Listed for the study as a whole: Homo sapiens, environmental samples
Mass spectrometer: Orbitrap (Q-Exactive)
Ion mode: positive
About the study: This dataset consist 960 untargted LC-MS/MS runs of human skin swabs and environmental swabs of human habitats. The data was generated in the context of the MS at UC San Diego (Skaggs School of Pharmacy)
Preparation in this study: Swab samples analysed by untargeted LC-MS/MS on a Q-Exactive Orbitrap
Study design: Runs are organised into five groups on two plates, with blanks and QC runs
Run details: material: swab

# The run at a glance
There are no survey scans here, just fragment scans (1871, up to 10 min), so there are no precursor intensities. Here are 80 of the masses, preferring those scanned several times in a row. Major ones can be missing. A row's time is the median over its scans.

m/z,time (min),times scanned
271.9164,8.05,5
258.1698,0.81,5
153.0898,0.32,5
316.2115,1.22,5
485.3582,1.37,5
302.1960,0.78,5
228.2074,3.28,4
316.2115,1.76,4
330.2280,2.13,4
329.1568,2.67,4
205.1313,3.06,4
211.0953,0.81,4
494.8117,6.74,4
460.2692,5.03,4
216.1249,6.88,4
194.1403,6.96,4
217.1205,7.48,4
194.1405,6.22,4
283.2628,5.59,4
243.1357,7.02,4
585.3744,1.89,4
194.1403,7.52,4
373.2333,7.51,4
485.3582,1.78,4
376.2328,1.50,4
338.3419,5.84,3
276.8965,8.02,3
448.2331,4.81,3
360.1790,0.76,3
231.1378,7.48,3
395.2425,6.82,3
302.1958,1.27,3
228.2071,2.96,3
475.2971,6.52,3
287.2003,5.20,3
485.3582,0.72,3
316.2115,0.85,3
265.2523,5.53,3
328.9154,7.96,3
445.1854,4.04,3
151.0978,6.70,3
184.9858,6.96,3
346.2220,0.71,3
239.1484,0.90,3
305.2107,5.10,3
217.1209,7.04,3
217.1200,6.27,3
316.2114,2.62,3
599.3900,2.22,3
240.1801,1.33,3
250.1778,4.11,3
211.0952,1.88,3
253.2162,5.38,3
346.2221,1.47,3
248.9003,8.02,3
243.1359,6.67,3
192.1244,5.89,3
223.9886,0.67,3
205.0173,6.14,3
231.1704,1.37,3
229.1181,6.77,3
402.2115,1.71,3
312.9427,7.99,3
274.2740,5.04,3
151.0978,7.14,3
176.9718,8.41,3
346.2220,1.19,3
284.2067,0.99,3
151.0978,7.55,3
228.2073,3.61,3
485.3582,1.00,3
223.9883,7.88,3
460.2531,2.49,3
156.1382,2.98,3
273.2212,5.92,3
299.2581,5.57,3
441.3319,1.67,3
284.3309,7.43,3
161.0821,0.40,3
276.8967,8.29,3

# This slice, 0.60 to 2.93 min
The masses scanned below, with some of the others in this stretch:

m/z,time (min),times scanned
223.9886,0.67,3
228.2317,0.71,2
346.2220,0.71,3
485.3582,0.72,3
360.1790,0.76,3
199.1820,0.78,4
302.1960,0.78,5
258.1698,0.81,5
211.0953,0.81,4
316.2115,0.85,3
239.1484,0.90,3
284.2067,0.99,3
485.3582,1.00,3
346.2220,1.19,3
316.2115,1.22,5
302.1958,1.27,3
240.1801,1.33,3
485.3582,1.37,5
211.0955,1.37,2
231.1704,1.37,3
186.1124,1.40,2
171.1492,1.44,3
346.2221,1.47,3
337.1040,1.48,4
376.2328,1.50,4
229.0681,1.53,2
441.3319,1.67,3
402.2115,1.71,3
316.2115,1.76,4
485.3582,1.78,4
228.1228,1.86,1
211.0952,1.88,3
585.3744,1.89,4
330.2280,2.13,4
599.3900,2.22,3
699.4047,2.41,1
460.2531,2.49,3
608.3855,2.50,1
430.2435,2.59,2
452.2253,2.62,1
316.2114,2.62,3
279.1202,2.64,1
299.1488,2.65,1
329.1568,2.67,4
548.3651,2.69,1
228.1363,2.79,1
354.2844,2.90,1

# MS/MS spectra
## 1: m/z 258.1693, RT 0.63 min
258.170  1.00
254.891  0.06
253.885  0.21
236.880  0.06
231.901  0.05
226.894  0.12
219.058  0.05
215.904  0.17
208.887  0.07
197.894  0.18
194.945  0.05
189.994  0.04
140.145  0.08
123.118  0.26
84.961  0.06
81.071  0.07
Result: Ion formula probably C13H24NO4+.

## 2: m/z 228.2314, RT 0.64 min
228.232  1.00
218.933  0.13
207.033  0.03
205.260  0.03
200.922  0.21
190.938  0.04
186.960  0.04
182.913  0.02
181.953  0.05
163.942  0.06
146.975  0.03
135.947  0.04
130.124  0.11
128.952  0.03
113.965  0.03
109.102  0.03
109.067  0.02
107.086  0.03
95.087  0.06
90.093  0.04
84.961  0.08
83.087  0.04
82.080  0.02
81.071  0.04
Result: Ion formula probably C14H30NO+. This scan alone may not settle the call.

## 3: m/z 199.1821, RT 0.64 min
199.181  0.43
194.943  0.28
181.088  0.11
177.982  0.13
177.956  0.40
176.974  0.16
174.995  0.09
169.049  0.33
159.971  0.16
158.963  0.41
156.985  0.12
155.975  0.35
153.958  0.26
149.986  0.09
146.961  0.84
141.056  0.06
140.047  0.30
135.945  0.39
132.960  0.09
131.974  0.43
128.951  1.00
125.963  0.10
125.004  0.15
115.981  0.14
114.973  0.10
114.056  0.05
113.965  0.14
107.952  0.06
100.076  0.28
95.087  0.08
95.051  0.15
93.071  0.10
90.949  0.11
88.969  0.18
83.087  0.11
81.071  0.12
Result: Likely inorganic or metal-containing ion. This scan alone may not settle the call. Confidence 0.77.

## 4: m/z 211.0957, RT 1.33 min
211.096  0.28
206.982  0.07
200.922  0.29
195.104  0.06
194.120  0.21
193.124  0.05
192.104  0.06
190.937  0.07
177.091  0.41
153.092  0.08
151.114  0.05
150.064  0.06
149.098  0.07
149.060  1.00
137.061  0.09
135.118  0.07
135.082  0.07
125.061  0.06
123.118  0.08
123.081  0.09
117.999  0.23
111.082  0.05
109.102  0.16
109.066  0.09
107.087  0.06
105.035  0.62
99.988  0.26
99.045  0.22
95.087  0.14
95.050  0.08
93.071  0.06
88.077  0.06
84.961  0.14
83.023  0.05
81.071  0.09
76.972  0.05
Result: Tentatively 2-(2-Hydroxyethoxy)ethyl benzoate, O=C(OCCOCCO)c1ccccc1 or a related isomer (C11H14O4, [M+H]+).

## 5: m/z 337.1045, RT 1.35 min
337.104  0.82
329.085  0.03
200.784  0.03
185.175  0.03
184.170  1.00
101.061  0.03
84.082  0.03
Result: The ion is C18H18NaO5+. This ion alone may not settle the call. Much of the strong signal is not assigned to this ion.

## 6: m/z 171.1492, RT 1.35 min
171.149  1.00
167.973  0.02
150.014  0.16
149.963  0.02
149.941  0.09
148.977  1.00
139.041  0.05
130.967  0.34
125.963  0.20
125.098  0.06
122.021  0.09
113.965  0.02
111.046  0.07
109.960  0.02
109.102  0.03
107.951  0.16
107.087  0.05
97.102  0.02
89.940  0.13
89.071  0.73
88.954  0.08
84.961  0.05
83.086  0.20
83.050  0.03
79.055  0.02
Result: Ion formula probably C9H19N2O+. This scan alone may not settle the call. Much of the strong signal is not assigned to this ion.

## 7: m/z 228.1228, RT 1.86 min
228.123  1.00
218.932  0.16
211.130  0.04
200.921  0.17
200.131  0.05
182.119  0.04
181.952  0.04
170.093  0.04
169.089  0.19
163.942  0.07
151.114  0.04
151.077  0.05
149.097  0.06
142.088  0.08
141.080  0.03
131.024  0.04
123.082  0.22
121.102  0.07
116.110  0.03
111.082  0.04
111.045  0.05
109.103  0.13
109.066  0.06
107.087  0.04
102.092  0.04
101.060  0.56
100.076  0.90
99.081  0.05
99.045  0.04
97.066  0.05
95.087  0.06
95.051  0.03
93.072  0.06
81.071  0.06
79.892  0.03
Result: The ion is C11H18NO4+. Confidence 0.95. Class: Carboxylic acids and derivatives.
Fragment ions:
- 81.071: C6H9+
- 95.087: C7H11+
- 97.066: C6H9O+
- 99.081: C6H11O+
- 100.076: C5H10NO+
- 101.060: C5H9O2+
- 102.092: C5H12NO+
- 107.087: C8H11+
- 109.066: C7H9O+
- 111.045: C6H7O2+
- 121.102: C9H13+
- 142.088: C7H12NO2+ (C4H6O2 lost)
- 149.097: C10H13O+ (CH5NO3 lost)
- 182.119: C10H16NO2+ (CH2O2 lost)
- 228.123: precursor

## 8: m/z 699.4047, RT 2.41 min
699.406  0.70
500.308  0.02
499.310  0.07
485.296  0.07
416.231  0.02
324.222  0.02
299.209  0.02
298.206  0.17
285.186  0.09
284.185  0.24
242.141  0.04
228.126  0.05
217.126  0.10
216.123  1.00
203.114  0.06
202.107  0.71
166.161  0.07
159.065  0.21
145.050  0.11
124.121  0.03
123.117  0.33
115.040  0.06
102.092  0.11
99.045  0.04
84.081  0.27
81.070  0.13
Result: By mass alone: 123.117 C9H15+, 102.092 C5H12NO+, 84.081 C5H10N+, 81.070 C6H9+.

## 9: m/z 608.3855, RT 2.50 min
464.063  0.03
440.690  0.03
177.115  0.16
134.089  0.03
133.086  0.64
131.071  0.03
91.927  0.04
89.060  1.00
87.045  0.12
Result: HO-PEG13-OH, OCCOCCOCCOCCOCCOCCOCCOCCOCCOCCOCCOCCOCCO; C26H54O14, [M+NH4]+. No standard was run. Confidence 0.97.
Ranked candidates for C26H54O14 [M+NH4]+:
- HO-PEG13-OH, OCCOCCOCCOCCOCCOCCOCCOCCOCCOCCOCCOCCOCCO: 0.97
- other: 0.03
Fragment ions:
- 89.060: C4H9O2+ from *CCOCCO
- 133.086: C6H13O3+ from *CCOCCOCCO
- 177.115: C11H15NO+•

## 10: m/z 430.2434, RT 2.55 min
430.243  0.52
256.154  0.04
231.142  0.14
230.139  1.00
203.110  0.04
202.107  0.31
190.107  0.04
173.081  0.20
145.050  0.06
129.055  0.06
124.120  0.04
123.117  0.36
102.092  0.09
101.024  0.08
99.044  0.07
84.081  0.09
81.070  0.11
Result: Likely formula C21H35NO8 ([M+H]+, ion C21H36NO8+). Confidence 0.93.
Ranked candidates for C21H35NO8 [M+H]+:
- CCOC(=O)CCC(=O)OCCN1C(C)(C)CC(OC(=O)CCC(=O)O)CC1(C)C (in silico): 0.20
- other: 0.80
Fragment ions:
- 81.070: C6H9+
- 84.081: C5H10N+
- 99.044: C5H7O2+
- 101.024: C4H5O3+
- 102.092: C5H12NO+
- 123.117: C9H15+
- 129.055: C6H9O3+
- 145.050: C6H9O4+
- 173.081: C8H13O4+
- 190.107: C8H16NO4+
- 202.107: C9H16NO4+
- 230.139: C11H20NO4+
- 430.243: precursor

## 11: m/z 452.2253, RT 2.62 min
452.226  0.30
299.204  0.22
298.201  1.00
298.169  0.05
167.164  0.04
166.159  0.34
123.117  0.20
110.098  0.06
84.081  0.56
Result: Appears at about the same time as scan 10, and the two masses fit one molecule, C21H35NO8, as [M+H]+ there and [M+Na]+ here. [M+Na]+ of C21H35NO8; best candidate, uncertain: COC(=O)CCC(=O)OCCN1C(C)(C)CC(OC(=O)CCC(=O)OC)CC1(C)C. Confidence 0.52.
Ranked candidates for C21H35NO8 [M+Na]+:
- COC(=O)CCC(=O)OCCN1C(C)(C)CC(OC(=O)CCC(=O)OC)CC1(C)C: 0.52
- other: 0.48
Fragment ions:
- 84.081: C5H10N+
- 123.117: C9H15+
- 166.159: C11H20N+
- 298.201: C16H28NO4+
- 452.226: precursor

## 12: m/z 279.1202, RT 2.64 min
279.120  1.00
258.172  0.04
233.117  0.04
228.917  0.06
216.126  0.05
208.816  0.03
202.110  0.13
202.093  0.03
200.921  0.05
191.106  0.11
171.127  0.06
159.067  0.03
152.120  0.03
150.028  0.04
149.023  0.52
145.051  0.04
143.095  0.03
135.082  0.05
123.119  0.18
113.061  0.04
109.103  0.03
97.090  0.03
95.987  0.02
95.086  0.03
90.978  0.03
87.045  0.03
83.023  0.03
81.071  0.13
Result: Likely formula C13H20O5 ([M+Na]+, ion C13H20NaO5+). This ion alone may not settle the call. Confidence 0.90.
Fragment ions:
- 95.086: C7H11+
- 113.061: C6H9O2+
- 135.082: C9H11O+
- 145.051: C6H9O4+
- 149.023: C8H5O3+
- 191.106: C12H15O2+
- 279.120: precursor

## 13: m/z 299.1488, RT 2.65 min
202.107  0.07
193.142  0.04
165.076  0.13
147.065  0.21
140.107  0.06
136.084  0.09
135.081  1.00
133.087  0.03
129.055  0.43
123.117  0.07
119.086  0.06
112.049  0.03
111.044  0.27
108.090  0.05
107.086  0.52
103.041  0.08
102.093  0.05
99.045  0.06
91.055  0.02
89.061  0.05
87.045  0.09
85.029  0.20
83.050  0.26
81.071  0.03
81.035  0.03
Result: Likely formula C15H22O6 ([M+H]+, ion C15H23O6+). Confidence 0.96.
Ranked candidates for C15H22O6 [M+H]+:
- Cc1ccc(C2OCC(O)C(C(O)C(O)CO)O2)cc1C: 0.14
- Cc1ccc(C2OC(CO)C(O)C(C(O)CO)O2)cc1C: 0.08
- Cc1ccc(C2OCC(O)C(C(O)C(O)CO)O2)c(C)c1: 0.06
- other: 0.72
Fragment ions:
- 83.050: C5H7O+
- 85.029: C4H5O2+
- 87.045: C4H7O2+
- 99.045: C5H7O2+
- 107.086: C8H11+
- 111.044: C6H7O2+
- 119.086: C9H11+
- 123.117: C9H15+
- 129.055: C6H9O3+
- 135.081: C9H11O+
- 147.065: C6H11O4+
- 165.076: C6H13O5+

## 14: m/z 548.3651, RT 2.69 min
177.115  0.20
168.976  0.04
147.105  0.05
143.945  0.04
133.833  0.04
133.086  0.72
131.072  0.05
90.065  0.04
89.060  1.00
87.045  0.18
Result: Likely formula C24H50O12 ([M+NH4]+, ion C24H54NO12+). Confidence 0.93.
Ranked candidates for C24H50O12 [M+NH4]+:
- CCOCCOCCOCCOCCOCCOCCOCCOCCOCCOCCOCCO (in silico): 0.13
- other: 0.87
Fragment ions:
- 89.060: C4H9O2+
- 133.086: C6H13O3+
- 177.115: C11H15NO+•

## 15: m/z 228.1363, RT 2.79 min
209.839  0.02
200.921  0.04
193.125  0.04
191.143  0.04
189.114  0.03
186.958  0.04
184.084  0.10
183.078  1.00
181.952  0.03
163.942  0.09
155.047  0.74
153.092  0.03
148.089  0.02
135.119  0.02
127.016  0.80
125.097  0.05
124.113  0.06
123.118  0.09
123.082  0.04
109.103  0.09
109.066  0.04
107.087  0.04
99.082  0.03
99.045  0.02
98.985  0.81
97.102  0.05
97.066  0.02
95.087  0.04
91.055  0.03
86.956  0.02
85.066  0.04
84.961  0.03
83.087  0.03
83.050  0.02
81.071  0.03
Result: Likely formula C8H19O4P ([M+NH4]+, ion C8H23NO4P+). Confidence 0.94.
Ranked candidates for C8H19O4P [M+NH4]+:
- butyl diethyl phosphate, CCCCOP(=O)(OCC)OCC: 0.40
- diethyl 2-methylpropyl phosphate, CCOP(=O)(OCC)OCC(C)C: 0.03
- other: 0.57
Fragment ions:
- 97.102: C7H13+
- 98.985: H4O4P+
- 107.087: C8H11+
- 109.066: C7H9O+
- 127.016: C2H8O4P+
- 155.047: C4H12O4P+ (C4H11N lost)
- 183.078: C6H16O4P+ (C2H7N lost)

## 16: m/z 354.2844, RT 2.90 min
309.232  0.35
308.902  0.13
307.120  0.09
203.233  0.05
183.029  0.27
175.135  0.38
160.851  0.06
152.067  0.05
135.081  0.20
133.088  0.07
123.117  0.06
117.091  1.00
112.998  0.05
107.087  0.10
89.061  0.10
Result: The ion is C17H40NO6+. Confidence 0.90.
Fragment ions:
- 89.061: C4H9O2+
- 117.091: C6H13O2+
- 123.117: C9H15+
- 135.081: C9H11O+
- 175.135: C12H17N+•

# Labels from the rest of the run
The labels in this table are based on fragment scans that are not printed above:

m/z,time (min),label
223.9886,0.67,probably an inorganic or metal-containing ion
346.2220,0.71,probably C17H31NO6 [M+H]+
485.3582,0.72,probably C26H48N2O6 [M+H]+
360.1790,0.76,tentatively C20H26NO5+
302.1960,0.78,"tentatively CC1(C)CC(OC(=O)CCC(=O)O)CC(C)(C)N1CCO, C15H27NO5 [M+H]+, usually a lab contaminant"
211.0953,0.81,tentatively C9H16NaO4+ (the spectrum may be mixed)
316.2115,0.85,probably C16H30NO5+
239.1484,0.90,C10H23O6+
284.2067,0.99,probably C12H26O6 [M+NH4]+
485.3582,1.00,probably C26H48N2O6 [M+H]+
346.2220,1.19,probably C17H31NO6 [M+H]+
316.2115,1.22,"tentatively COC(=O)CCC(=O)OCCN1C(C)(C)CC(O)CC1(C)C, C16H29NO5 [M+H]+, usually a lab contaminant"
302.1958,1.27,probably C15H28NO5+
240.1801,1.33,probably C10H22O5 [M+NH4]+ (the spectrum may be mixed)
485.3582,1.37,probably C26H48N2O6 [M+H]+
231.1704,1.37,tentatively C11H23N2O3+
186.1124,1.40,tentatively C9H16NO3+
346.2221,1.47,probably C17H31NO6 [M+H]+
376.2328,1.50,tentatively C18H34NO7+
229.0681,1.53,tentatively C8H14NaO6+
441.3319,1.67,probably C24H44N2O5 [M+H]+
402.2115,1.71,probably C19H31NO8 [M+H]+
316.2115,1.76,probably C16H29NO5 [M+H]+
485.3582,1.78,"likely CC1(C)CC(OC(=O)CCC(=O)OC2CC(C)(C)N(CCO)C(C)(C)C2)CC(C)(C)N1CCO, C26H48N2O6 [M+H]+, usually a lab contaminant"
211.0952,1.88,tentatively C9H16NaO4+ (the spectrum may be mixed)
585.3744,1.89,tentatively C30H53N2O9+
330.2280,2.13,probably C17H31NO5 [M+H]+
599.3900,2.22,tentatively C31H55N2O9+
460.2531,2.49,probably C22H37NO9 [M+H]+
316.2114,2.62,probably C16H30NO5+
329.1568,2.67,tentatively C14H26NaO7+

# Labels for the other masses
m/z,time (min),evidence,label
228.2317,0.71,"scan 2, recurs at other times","tentatively C14H30NO+ (perhaps background, or a peak's tail)"
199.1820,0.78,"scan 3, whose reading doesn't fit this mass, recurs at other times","no label (perhaps background, or a peak's tail)"
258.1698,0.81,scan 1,tentatively C13H24NO4+
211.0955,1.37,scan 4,"tentatively 2-(2-Hydroxyethoxy)ethyl benzoate or an isomer, C11H14O4 [M+H]+, usually a lab contaminant"
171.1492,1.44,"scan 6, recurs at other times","tentatively C9H19N2O+ (the spectrum may be mixed) (perhaps background, or a peak's tail)"
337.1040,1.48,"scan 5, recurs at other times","probably C18H18NaO5+ (the spectrum may be mixed) (perhaps background, or a peak's tail)"
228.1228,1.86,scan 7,C11H18NO4+
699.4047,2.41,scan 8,no label
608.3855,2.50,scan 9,"HO-PEG13-OH, C26H54O14 [M+NH4]+, usually a lab contaminant"
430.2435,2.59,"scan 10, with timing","probably [M+H]+ of the molecule that gives 452.2253 (C21H35NO8), usually a lab contaminant"
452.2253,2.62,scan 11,"tentatively COC(=O)CCC(=O)OCCN1C(C)(C)CC(OC(=O)CCC(=O)OC)CC1(C)C, C21H35NO8 [M+Na]+, usually a lab contaminant"
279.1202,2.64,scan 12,probably C13H20O5 [M+Na]+
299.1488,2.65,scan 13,probably C15H22O6 [M+H]+
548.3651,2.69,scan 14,probably C24H50O12 [M+NH4]+
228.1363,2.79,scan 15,probably C8H19O4P [M+NH4]+
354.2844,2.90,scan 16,C17H40NO6+

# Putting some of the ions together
- At 2.62 min, 2 masses probably come from one molecule, tentatively COC(=O)CCC(=O)OCCN1C(C)(C)CC(OC(=O)CCC(=O)OC)CC1(C)C (C21H35NO8), usually a lab contaminant: 452.2253 [M+Na]+ and 430.2435 [M+H]+.